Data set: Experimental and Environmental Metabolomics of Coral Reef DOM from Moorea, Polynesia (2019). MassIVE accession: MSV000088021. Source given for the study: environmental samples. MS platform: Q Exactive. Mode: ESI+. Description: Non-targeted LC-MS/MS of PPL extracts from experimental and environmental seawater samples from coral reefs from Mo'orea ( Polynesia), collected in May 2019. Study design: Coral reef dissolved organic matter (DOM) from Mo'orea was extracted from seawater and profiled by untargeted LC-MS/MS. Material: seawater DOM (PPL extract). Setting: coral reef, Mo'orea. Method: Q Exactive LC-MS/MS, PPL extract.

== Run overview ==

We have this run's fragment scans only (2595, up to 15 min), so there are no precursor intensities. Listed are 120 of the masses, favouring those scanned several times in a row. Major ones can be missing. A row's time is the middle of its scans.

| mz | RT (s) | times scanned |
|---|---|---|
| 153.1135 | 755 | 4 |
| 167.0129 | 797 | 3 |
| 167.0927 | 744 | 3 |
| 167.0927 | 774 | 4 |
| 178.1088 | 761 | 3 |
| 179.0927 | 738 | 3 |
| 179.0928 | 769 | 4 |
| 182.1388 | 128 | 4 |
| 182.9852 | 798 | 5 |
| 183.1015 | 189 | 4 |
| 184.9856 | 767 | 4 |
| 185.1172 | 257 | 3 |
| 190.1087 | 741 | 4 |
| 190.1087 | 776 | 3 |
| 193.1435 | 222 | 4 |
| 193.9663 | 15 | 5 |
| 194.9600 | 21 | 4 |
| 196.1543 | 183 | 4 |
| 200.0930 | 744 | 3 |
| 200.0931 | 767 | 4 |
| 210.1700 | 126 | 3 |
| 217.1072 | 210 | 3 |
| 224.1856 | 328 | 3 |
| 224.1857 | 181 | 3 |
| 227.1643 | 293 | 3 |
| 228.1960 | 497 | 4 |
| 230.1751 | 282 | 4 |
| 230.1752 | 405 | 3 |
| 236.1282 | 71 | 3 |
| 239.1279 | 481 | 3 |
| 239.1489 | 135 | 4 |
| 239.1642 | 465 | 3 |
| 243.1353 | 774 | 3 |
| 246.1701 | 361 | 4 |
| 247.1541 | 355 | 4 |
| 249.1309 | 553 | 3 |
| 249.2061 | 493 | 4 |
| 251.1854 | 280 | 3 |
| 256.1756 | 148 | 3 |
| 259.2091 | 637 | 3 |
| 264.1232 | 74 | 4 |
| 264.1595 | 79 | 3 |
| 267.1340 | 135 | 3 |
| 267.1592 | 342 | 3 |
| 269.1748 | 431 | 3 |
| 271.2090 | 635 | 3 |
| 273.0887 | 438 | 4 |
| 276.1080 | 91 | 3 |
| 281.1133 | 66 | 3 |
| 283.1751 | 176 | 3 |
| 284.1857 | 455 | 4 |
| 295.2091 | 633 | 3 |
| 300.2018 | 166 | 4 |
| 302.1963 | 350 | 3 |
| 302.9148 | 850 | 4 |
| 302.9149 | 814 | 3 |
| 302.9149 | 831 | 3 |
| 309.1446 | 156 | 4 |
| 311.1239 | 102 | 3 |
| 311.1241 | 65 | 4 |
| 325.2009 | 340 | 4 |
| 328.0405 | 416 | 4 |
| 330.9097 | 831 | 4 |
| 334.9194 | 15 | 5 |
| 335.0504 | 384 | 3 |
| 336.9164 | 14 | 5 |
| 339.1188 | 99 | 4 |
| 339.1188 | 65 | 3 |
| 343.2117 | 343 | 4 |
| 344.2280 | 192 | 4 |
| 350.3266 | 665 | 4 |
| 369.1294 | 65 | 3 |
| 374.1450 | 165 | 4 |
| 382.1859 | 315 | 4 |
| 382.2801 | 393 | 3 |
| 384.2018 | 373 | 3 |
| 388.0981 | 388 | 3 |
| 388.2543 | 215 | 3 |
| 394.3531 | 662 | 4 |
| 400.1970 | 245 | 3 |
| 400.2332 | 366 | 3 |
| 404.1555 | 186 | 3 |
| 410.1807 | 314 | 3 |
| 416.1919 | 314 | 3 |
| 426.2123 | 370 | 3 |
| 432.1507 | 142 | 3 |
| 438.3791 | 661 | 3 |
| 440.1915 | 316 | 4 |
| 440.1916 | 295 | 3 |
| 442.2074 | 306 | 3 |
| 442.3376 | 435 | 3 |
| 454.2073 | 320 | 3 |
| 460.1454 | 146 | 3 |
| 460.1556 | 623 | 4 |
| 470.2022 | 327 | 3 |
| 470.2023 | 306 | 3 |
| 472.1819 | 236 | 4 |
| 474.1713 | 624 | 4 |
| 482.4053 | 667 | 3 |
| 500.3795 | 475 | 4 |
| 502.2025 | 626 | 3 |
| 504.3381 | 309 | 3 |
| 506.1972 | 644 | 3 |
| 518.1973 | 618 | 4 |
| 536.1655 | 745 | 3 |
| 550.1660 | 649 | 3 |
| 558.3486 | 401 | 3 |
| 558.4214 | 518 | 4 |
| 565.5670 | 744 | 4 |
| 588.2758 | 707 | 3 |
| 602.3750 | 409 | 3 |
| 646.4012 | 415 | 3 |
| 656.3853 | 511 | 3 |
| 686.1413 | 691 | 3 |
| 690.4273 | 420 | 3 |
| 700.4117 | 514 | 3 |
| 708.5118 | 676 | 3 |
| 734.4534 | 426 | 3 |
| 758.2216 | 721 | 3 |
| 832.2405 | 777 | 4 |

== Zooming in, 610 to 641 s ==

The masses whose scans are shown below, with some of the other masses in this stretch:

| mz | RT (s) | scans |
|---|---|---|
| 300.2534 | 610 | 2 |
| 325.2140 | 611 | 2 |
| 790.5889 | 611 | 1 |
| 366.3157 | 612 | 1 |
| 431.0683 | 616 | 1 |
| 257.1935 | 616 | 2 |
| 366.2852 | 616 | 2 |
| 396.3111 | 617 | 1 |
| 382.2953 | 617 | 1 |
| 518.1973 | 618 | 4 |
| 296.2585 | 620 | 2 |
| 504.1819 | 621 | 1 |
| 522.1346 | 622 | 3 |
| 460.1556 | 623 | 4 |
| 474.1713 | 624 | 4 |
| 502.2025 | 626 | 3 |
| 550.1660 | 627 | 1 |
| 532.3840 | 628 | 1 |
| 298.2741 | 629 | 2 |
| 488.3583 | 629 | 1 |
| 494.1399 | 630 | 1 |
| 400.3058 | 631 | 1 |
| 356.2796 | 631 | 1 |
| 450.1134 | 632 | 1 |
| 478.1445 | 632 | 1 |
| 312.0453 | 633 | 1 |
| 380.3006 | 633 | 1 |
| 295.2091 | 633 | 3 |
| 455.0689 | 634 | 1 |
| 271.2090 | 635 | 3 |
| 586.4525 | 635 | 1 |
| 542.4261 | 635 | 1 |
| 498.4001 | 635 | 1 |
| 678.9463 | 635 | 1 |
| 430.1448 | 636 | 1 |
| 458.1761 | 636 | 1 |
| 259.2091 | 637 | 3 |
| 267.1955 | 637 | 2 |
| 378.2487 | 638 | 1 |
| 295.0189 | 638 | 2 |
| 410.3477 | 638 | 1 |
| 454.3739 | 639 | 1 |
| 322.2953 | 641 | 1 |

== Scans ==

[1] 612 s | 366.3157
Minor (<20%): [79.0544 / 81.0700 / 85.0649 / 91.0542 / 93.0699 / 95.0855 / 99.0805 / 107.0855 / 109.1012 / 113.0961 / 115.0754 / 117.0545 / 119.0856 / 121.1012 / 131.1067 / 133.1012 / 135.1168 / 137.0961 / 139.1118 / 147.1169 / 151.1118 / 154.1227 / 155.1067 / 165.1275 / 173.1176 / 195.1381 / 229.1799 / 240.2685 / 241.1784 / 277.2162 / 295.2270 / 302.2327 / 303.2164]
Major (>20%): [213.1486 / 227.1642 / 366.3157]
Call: Tentative composition C26H40N+. A better scan would help confirm this.

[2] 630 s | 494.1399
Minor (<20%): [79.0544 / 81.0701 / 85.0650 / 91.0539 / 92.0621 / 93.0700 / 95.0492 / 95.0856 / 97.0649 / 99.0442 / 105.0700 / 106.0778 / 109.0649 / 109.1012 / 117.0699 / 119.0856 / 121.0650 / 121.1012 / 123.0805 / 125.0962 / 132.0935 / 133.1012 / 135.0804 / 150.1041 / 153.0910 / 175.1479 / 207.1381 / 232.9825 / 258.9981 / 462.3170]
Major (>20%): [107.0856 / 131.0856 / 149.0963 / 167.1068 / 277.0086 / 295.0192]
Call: Small ions: 167.1068 C10H15O2+, 149.0963 C10H13O+, 131.0856 C10H11+, 121.1012 C9H13+, 109.0649 C7H9O+, 107.0856 C8H11+, 105.0700 C8H9+, 95.0856 C7H11+, 93.0700 C7H9+, 91.0539 C7H7+, 85.0650 C5H9O+, 79.0544 C6H7+. Candidate ion formulas, none certain: C17H30NNaO12P+ 0.16. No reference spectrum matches.

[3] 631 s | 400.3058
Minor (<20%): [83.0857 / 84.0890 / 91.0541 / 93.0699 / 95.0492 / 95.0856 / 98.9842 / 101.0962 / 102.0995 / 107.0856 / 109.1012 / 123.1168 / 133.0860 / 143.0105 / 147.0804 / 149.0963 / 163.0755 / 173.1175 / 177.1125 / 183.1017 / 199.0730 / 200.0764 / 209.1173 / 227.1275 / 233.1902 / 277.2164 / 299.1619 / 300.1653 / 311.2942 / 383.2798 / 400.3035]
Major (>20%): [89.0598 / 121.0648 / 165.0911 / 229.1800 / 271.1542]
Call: [M+NH4]+ of C22H38O5; a weak lead is Triton X-45(n=4), CC(C)(C)CC(C)(C)c1ccc(OCCOCCOCCOCCO)cc1 or something close to it. Estimated probability 0.51.
Possible structures for C22H38O5 [M+NH4]+ (probability):
- Triton X-45(n=4), CC(C)(C)CC(C)(C)c1ccc(OCCOCCOCCOCCO)cc1: 35%
- other: 65%
Peak formulas, by exact mass:
- 83.0857: C6H11+
- 93.0699: C7H9+
- 101.0962: C6H13O+
- 121.0648: C8H9O+
- 147.0804: C10H11O+
- 165.0911: C10H13O2+
- 209.1173: C12H17O3+
- 229.1800: C13H25O3+
- 271.1542: C14H23O5+
- 383.2798: C22H39O5+ (loss of NH3)
- 400.3035: C22H42NO5+ (precursor)

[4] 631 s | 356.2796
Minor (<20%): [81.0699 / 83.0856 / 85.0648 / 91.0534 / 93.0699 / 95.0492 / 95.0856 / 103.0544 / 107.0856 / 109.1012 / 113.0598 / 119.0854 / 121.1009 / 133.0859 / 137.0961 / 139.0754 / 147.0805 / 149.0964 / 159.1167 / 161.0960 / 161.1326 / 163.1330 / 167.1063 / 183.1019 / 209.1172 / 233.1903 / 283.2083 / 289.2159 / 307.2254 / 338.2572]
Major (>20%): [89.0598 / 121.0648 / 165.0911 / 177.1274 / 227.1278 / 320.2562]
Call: Tentatively CC(C)(C)CC(C)(C)c1ccc(OCCOCCOCCO)cc1 (C20H34O4, [M+NH4]+). Estimated probability 0.61.
Possible structures for C20H34O4 [M+NH4]+ (probability):
- CC(C)(C)CC(C)(C)c1ccc(OCCOCCOCCO)cc1: 61%
- CCCCCC(C)(C)c1ccc(OCCOCCOCCO)cc1: 6%
- other: 33%
Peak formulas, by exact mass:
- 93.0699: C7H9+
- 95.0492: C6H7O+
- 121.0648: C8H9O+
- 139.0754: C8H11O2+
- 161.1326: C12H17+
- 165.0911: C10H13O2+
- 177.1274: C12H17O+
- 227.1278: C12H19O4+

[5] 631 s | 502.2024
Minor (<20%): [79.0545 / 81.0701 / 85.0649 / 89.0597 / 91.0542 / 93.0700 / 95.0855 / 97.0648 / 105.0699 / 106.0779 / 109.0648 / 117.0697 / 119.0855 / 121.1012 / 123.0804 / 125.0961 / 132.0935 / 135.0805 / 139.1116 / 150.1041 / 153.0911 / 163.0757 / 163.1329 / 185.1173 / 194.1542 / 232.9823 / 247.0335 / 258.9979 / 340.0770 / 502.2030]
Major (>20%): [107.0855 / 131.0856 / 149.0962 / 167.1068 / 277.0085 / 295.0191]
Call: Small ions: 167.1068 C10H15O2+, 163.1329 C8H19O3+, 149.0962 C10H13O+, 131.0856 C10H11+, 121.1012 C9H13+, 109.0648 C7H9O+, 107.0855 C8H11+, 105.0699 C8H9+, 93.0700 C7H9+, 85.0649 C5H9O+, 79.0545 C6H7+. No confident formula. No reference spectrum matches.

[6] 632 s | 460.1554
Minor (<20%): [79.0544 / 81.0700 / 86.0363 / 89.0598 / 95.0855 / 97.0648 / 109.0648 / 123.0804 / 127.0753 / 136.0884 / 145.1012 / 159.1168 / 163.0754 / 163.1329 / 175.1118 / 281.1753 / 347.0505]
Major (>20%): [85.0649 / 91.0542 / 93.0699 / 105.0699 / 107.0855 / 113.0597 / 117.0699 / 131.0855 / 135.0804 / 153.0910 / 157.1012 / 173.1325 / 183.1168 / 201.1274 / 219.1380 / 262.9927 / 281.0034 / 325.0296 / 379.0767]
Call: Small ions: 173.1325 C13H17+, 163.1329 C8H19O3+, 159.1168 C12H15+, 157.1012 C12H13+, 153.0910 C9H13O2+, 145.1012 C11H13+, 135.0804 C9H11O+, 131.0855 C10H11+, 127.0753 C7H11O2+, 123.0804 C8H11O+, 117.0699 C9H9+, 113.0597 C6H9O2+, 109.0648 C7H9O+, 107.0855 C8H11+, 105.0699 C8H9+, 97.0648 C6H9O+, 95.0855 C7H11+, 93.0699 C7H9+, 91.0542 C7H7+, 89.0598 C4H9O2+, 85.0649 C5H9O+, 81.0700 C6H9+, 79.0544 C6H7+. Often a marker: 91.0542 (benzyl or tropylium); isomers are possible. Candidate ion formulas, none certain: C30H22NO4+ 0.10. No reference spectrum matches.

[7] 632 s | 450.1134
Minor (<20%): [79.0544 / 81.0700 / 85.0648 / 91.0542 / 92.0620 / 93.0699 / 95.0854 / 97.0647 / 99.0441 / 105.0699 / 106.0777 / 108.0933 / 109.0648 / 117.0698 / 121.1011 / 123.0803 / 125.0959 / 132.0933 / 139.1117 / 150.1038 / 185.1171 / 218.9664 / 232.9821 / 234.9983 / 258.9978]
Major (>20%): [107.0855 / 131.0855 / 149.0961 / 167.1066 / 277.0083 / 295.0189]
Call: Small ions: 149.0961 C10H13O+, 131.0855 C10H11+, 121.1011 C9H13+, 109.0648 C7H9O+, 107.0855 C8H11+, 105.0699 C8H9+, 79.0544 C6H7+. Candidate ion formulas, none certain: C28H17FNO4+ 0.15; C22H25ClNO5S+ 0.08. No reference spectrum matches.

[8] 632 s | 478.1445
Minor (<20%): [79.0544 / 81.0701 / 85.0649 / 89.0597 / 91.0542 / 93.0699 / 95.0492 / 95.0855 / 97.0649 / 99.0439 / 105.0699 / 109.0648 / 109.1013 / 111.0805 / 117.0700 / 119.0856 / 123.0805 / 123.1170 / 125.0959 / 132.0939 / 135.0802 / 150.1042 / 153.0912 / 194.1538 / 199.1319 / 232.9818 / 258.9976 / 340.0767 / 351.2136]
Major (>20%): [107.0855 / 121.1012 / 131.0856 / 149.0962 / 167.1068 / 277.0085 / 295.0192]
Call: Small ions: 167.1068 C10H15O2+, 149.0962 C10H13O+, 135.0802 C9H11O+, 131.0856 C10H11+, 123.0805 C8H11O+, 121.1012 C9H13+, 109.0648 C7H9O+, 107.0855 C8H11+, 105.0699 C8H9+, 95.0855 C7H11+, 93.0699 C7H9+, 91.0542 C7H7+, 85.0649 C5H9O+, 81.0701 C6H9+, 79.0544 C6H7+. No confident formula. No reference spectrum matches.

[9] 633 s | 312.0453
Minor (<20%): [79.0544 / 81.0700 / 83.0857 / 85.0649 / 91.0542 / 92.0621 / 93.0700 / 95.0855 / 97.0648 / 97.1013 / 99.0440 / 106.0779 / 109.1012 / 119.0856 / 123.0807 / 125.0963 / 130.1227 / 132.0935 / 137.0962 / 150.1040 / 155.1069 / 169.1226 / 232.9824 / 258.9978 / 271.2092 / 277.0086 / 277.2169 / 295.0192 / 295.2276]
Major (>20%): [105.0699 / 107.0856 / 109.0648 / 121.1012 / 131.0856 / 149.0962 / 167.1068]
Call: Precursor loses NH3 to 295.0192, H2O + NH3 to 277.0086. Candidate ion formulas, none certain: C13H15NO4PS+ 0.79. If right, neutral C13H14NO4PS, [M+H]+. If C13H15NO4PS+: assigned product ions: 295.0192 C13H12O4PS+, 277.0086 C13H10O3PS+, 149.0962 C10H13O+, 137.0962 C9H13O+, 131.0856 C10H11+, 121.1012 C9H13+, 109.0648 C7H9O+, 107.0856 C8H11+, 105.0699 C8H9+, 95.0855 C7H11+, 93.0700 C7H9+, 91.0542 C7H7+, 85.0649 C5H9O+, 81.0700 C6H9+, 79.0544 C6H7+. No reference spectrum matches.

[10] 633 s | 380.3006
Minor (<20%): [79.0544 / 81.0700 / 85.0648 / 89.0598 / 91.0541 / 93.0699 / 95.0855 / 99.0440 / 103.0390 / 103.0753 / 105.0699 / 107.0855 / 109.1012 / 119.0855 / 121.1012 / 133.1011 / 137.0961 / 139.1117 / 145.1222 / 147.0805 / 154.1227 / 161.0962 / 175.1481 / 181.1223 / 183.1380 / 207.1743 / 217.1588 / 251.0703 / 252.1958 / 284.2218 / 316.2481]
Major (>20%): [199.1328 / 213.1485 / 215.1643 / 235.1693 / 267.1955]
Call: C19H42NO6+; most likely C19H38O6 as [M+NH4]+. No structure assigned.

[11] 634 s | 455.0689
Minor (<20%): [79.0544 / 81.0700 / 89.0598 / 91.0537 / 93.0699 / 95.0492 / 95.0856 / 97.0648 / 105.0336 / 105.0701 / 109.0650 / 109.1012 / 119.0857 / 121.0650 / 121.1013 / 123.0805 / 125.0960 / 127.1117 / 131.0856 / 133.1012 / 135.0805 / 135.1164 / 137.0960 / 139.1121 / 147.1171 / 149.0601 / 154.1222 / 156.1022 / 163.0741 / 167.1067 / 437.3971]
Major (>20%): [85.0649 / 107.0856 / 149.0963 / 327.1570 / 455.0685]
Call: Small ions: 167.1067 C10H15O2+, 149.0963 C10H13O+, 147.1171 C11H15+, 139.1121 C9H15O+, 135.0805 C9H11O+, 133.1012 C10H13+, 131.0856 C10H11+, 127.1117 C8H15O+, 125.0960 C8H13O+, 123.0805 C8H11O+, 121.1013 C9H13+, 121.0650 C8H9O+, 119.0857 C9H11+, 109.1012 C8H13+, 109.0650 C7H9O+, 107.0856 C8H11+, 105.0701 C8H9+, 95.0856 C7H11+, 95.0492 C6H7O+, 93.0699 C7H9+, 89.0598 C4H9O2+, 85.0649 C5H9O+, 81.0700 C6H9+, 79.0544 C6H7+. No confident formula. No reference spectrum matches.

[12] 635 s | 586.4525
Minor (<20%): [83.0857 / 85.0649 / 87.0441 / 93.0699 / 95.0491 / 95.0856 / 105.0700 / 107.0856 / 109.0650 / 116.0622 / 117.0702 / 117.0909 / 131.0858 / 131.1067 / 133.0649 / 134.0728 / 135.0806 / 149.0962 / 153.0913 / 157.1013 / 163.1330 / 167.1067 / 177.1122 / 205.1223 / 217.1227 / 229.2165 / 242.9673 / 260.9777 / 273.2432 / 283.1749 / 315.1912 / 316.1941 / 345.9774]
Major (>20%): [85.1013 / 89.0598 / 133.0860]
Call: [M+NH4]+ of C29H60O10; a weak lead is CCCCCCCCCCCOCCOCCOCCOCCOCCOCCOCCOCCOCCO or something close to it. Estimated probability 0.50. Likely class: Organooxygen compounds.
Peak formulas, by exact mass:
- 83.0857: C6H11+
- 85.0649: C5H9O+
- 85.1013: C6H13+
- 87.0441: C4H7O2+
- 89.0598: C4H9O2+
- 93.0699: C7H9+
- 95.0856: C7H11+
- 105.0700: C8H9+
- 107.0856: C8H11+
- 109.0650: C7H9O+
- 117.0702: C9H9+
- 117.0909: C6H13O2+
- 131.0858: C10H11+
- 131.1067: C7H15O2+
- 133.0649: C9H9O+
- 133.0860: C6H13O3+
- 135.0806: C9H11O+
- 149.0962: C10H13O+
- 153.0913: C9H13O2+
- 157.1013: C12H13+
- 163.1330: C8H19O3+
- 167.1067: C10H15O2+
- 177.1122: C8H17O4+
- 205.1223: C13H17O2+
- 217.1227: C14H17O2+
- 229.2165: C14H29O2+
- 273.2432: C16H33O3+
- 283.1749: C12H27O7+

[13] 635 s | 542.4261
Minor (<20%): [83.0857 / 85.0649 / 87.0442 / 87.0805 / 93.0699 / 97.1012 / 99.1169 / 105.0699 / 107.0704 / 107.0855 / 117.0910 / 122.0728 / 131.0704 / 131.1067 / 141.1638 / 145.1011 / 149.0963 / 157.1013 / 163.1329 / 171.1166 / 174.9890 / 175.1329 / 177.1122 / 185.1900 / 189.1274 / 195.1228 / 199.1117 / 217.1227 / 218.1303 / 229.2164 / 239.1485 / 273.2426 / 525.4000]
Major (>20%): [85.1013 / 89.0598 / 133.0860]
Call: [M+NH4]+ of C27H56O9; a weak lead is CCCCCCCCCCCOCCOCCOCCOCCOCCOCCOCCOCCO or something close to it. Estimated probability 0.50. Likely class: Organooxygen compounds.
Peak formulas, by exact mass:
- 83.0857: C6H11+
- 85.1013: C6H13+
- 87.0442: C4H7O2+
- 89.0598: C4H9O2+
- 93.0699: C7H9+
- 99.1169: C7H15+
- 117.0910: C6H13O2+
- 131.1067: C7H15O2+
- 133.0860: C6H13O3+
- 141.1638: C10H21+
- 157.1013: C12H13+
- 163.1329: C8H19O3+
- 177.1122: C8H17O4+
- 185.1900: C12H25O+
- 195.1228: C8H19O5+
- 217.1227: C14H17O2+
- 229.2164: C14H29O2+
- 273.2426: C16H33O3+

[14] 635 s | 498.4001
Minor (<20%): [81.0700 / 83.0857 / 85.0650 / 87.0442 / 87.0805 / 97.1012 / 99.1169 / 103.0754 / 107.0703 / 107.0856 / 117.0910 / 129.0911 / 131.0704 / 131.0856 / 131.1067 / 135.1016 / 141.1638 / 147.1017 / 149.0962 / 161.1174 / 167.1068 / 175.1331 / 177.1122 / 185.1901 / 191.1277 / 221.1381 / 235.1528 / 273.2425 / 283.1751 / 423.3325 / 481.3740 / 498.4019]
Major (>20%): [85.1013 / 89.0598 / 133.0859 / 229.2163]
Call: [M+NH4]+ of C25H52O8; a weak lead is CCCCCCCCCCCOCCOCCOCCOCCOCCOCCOCCO or something close to it. Estimated probability 0.51.
Peak formulas, by exact mass:
- 83.0857: C6H11+
- 85.1013: C6H13+
- 87.0442: C4H7O2+
- 89.0598: C4H9O2+
- 99.1169: C7H15+
- 117.0910: C6H13O2+
- 131.1067: C7H15O2+
- 133.0859: C6H13O3+
- 141.1638: C10H21+
- 177.1122: C8H17O4+
- 185.1901: C12H25O+
- 229.2163: C14H29O2+
- 273.2425: C16H33O3+
- 481.3740: C25H53O8+ (loss of NH3)
- 498.4019: C25H56NO8+ (precursor)

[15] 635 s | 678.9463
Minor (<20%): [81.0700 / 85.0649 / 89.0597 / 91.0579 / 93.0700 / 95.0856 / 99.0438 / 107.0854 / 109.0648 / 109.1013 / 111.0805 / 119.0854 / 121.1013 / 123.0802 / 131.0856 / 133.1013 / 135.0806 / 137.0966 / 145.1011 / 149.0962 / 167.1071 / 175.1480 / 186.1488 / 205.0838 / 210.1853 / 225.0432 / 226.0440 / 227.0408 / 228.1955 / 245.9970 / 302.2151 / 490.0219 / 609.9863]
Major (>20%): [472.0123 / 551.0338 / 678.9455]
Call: Small ions: 167.1071 C10H15O2+, 149.0962 C10H13O+, 145.1011 C11H13+, 137.0966 C9H13O+, 135.0806 C9H11O+, 133.1013 C10H13+, 131.0856 C10H11+, 123.0802 C8H11O+, 121.1013 C9H13+, 119.0854 C9H11+, 111.0805 C7H11O+, 109.1013 C8H13+, 109.0648 C7H9O+, 107.0854 C8H11+, 99.0438 C5H7O2+, 95.0856 C7H11+, 93.0700 C7H9+, 89.0597 C4H9O2+, 85.0649 C5H9O+, 81.0700 C6H9+. No confident formula. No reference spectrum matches.

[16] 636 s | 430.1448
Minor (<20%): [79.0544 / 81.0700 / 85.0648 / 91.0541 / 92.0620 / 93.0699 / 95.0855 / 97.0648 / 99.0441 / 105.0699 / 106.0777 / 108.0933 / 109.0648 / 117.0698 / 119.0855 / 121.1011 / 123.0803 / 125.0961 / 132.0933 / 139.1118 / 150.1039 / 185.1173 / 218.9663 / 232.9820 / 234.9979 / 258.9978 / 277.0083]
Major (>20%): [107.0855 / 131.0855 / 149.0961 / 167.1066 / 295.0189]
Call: Small ions: 149.0961 C10H13O+, 131.0855 C10H11+, 121.1011 C9H13+, 109.0648 C7H9O+, 107.0855 C8H11+, 105.0699 C8H9+, 93.0699 C7H9+, 91.0541 C7H7+, 85.0648 C5H9O+, 79.0544 C6H7+. Candidate ion formulas, none certain: C26H21FNO4+ 0.23; C29H20NO3+ 0.21. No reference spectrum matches.

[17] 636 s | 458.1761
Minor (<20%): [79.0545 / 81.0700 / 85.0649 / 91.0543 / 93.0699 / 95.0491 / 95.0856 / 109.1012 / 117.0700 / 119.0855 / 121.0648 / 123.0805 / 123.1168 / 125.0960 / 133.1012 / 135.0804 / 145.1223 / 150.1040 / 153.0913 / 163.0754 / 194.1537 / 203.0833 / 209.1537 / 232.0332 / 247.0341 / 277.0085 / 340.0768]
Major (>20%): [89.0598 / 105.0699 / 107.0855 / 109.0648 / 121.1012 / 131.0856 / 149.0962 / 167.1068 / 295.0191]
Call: Small ions: 167.1068 C10H15O2+, 153.0913 C9H13O2+, 149.0962 C10H13O+, 145.1223 C8H17O2+, 135.0804 C9H11O+, 133.1012 C10H13+, 131.0856 C10H11+, 125.0960 C8H13O+, 123.1168 C9H15+, 123.0805 C8H11O+, 121.1012 C9H13+, 121.0648 C8H9O+, 119.0855 C9H11+, 117.0700 C9H9+, 109.1012 C8H13+, 109.0648 C7H9O+, 107.0855 C8H11+, 105.0699 C8H9+, 95.0856 C7H11+, 95.0491 C6H7O+, 93.0699 C7H9+, 91.0543 C7H7+, 89.0598 C4H9O2+, 85.0649 C5H9O+, 81.0700 C6H9+, 79.0545 C6H7+. Often a marker: 89.0598 (polyethylene glycol unit); isomers are possible. Candidate ion formulas, none certain: C31H24NO3+ 0.11. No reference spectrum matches.

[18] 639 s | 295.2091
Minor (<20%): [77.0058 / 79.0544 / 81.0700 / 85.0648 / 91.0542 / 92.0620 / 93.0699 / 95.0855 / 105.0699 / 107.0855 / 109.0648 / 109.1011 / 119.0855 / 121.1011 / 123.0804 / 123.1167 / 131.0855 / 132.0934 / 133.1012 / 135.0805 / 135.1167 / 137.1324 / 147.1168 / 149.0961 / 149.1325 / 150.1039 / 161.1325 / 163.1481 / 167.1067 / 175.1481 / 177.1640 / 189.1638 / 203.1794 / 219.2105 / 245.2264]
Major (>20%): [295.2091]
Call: Tentative composition C18H29O3+. What was isolated is the M+2 isotope of that ion. Estimated probability 0.54.

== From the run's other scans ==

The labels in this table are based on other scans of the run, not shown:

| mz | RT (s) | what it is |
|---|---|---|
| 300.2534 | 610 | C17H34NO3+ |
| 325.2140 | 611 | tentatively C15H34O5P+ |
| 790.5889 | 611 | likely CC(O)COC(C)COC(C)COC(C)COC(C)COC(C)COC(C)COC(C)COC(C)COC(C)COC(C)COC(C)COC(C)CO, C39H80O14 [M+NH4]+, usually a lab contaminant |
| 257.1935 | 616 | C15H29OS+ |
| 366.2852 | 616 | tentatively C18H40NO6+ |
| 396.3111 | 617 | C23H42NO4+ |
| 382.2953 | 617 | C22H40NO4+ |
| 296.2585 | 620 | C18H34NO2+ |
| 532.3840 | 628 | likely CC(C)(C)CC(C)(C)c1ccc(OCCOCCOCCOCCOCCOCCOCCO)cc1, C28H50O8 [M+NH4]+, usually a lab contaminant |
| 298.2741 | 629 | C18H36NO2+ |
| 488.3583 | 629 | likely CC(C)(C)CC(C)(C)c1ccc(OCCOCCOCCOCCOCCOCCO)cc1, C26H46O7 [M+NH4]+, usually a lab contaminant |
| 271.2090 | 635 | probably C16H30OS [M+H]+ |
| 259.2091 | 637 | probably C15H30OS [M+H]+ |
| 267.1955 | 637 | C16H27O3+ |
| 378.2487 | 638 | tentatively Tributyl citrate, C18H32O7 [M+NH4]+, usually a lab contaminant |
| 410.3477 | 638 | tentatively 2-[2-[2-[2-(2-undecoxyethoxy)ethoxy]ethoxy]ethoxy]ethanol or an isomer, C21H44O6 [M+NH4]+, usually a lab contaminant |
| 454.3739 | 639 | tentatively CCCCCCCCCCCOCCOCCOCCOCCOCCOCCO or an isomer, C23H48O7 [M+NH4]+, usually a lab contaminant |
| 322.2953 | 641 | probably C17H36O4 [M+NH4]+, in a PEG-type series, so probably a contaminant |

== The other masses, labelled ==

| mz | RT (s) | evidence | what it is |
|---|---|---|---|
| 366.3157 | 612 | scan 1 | tentatively C26H40N+ |
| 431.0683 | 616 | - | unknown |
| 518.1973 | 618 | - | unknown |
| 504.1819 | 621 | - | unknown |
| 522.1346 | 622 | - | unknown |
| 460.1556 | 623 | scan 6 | unknown |
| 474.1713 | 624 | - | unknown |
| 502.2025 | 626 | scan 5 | unknown |
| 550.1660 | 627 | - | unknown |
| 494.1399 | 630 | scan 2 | unknown |
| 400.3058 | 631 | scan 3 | tentatively Triton X-45(n=4) or an isomer, C22H38O5 [M+NH4]+, usually a lab contaminant |
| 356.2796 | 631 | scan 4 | tentatively CC(C)(C)CC(C)(C)c1ccc(OCCOCCOCCO)cc1, C20H34O4 [M+NH4]+, usually a lab contaminant |
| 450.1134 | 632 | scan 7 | unknown |
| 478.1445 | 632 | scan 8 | unknown |
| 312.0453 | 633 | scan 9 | unknown |
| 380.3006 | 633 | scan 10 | probably C19H38O6 [M+NH4]+ |
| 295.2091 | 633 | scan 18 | perhaps an isotope peak of C18H29O3+ |
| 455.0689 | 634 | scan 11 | unknown |
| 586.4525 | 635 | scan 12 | tentatively CCCCCCCCCCCOCCOCCOCCOCCOCCOCCOCCOCCOCCO or an isomer, C29H60O10 [M+NH4]+, usually a lab contaminant |
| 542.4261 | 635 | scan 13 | tentatively CCCCCCCCCCCOCCOCCOCCOCCOCCOCCOCCOCCO or an isomer, C27H56O9 [M+NH4]+, usually a lab contaminant |
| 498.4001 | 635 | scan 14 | tentatively CCCCCCCCCCCOCCOCCOCCOCCOCCOCCOCCO or an isomer, C25H52O8 [M+NH4]+, usually a lab contaminant |
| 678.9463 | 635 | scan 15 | unknown |
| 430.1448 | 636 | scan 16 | unknown |
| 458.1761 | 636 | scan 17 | unknown |
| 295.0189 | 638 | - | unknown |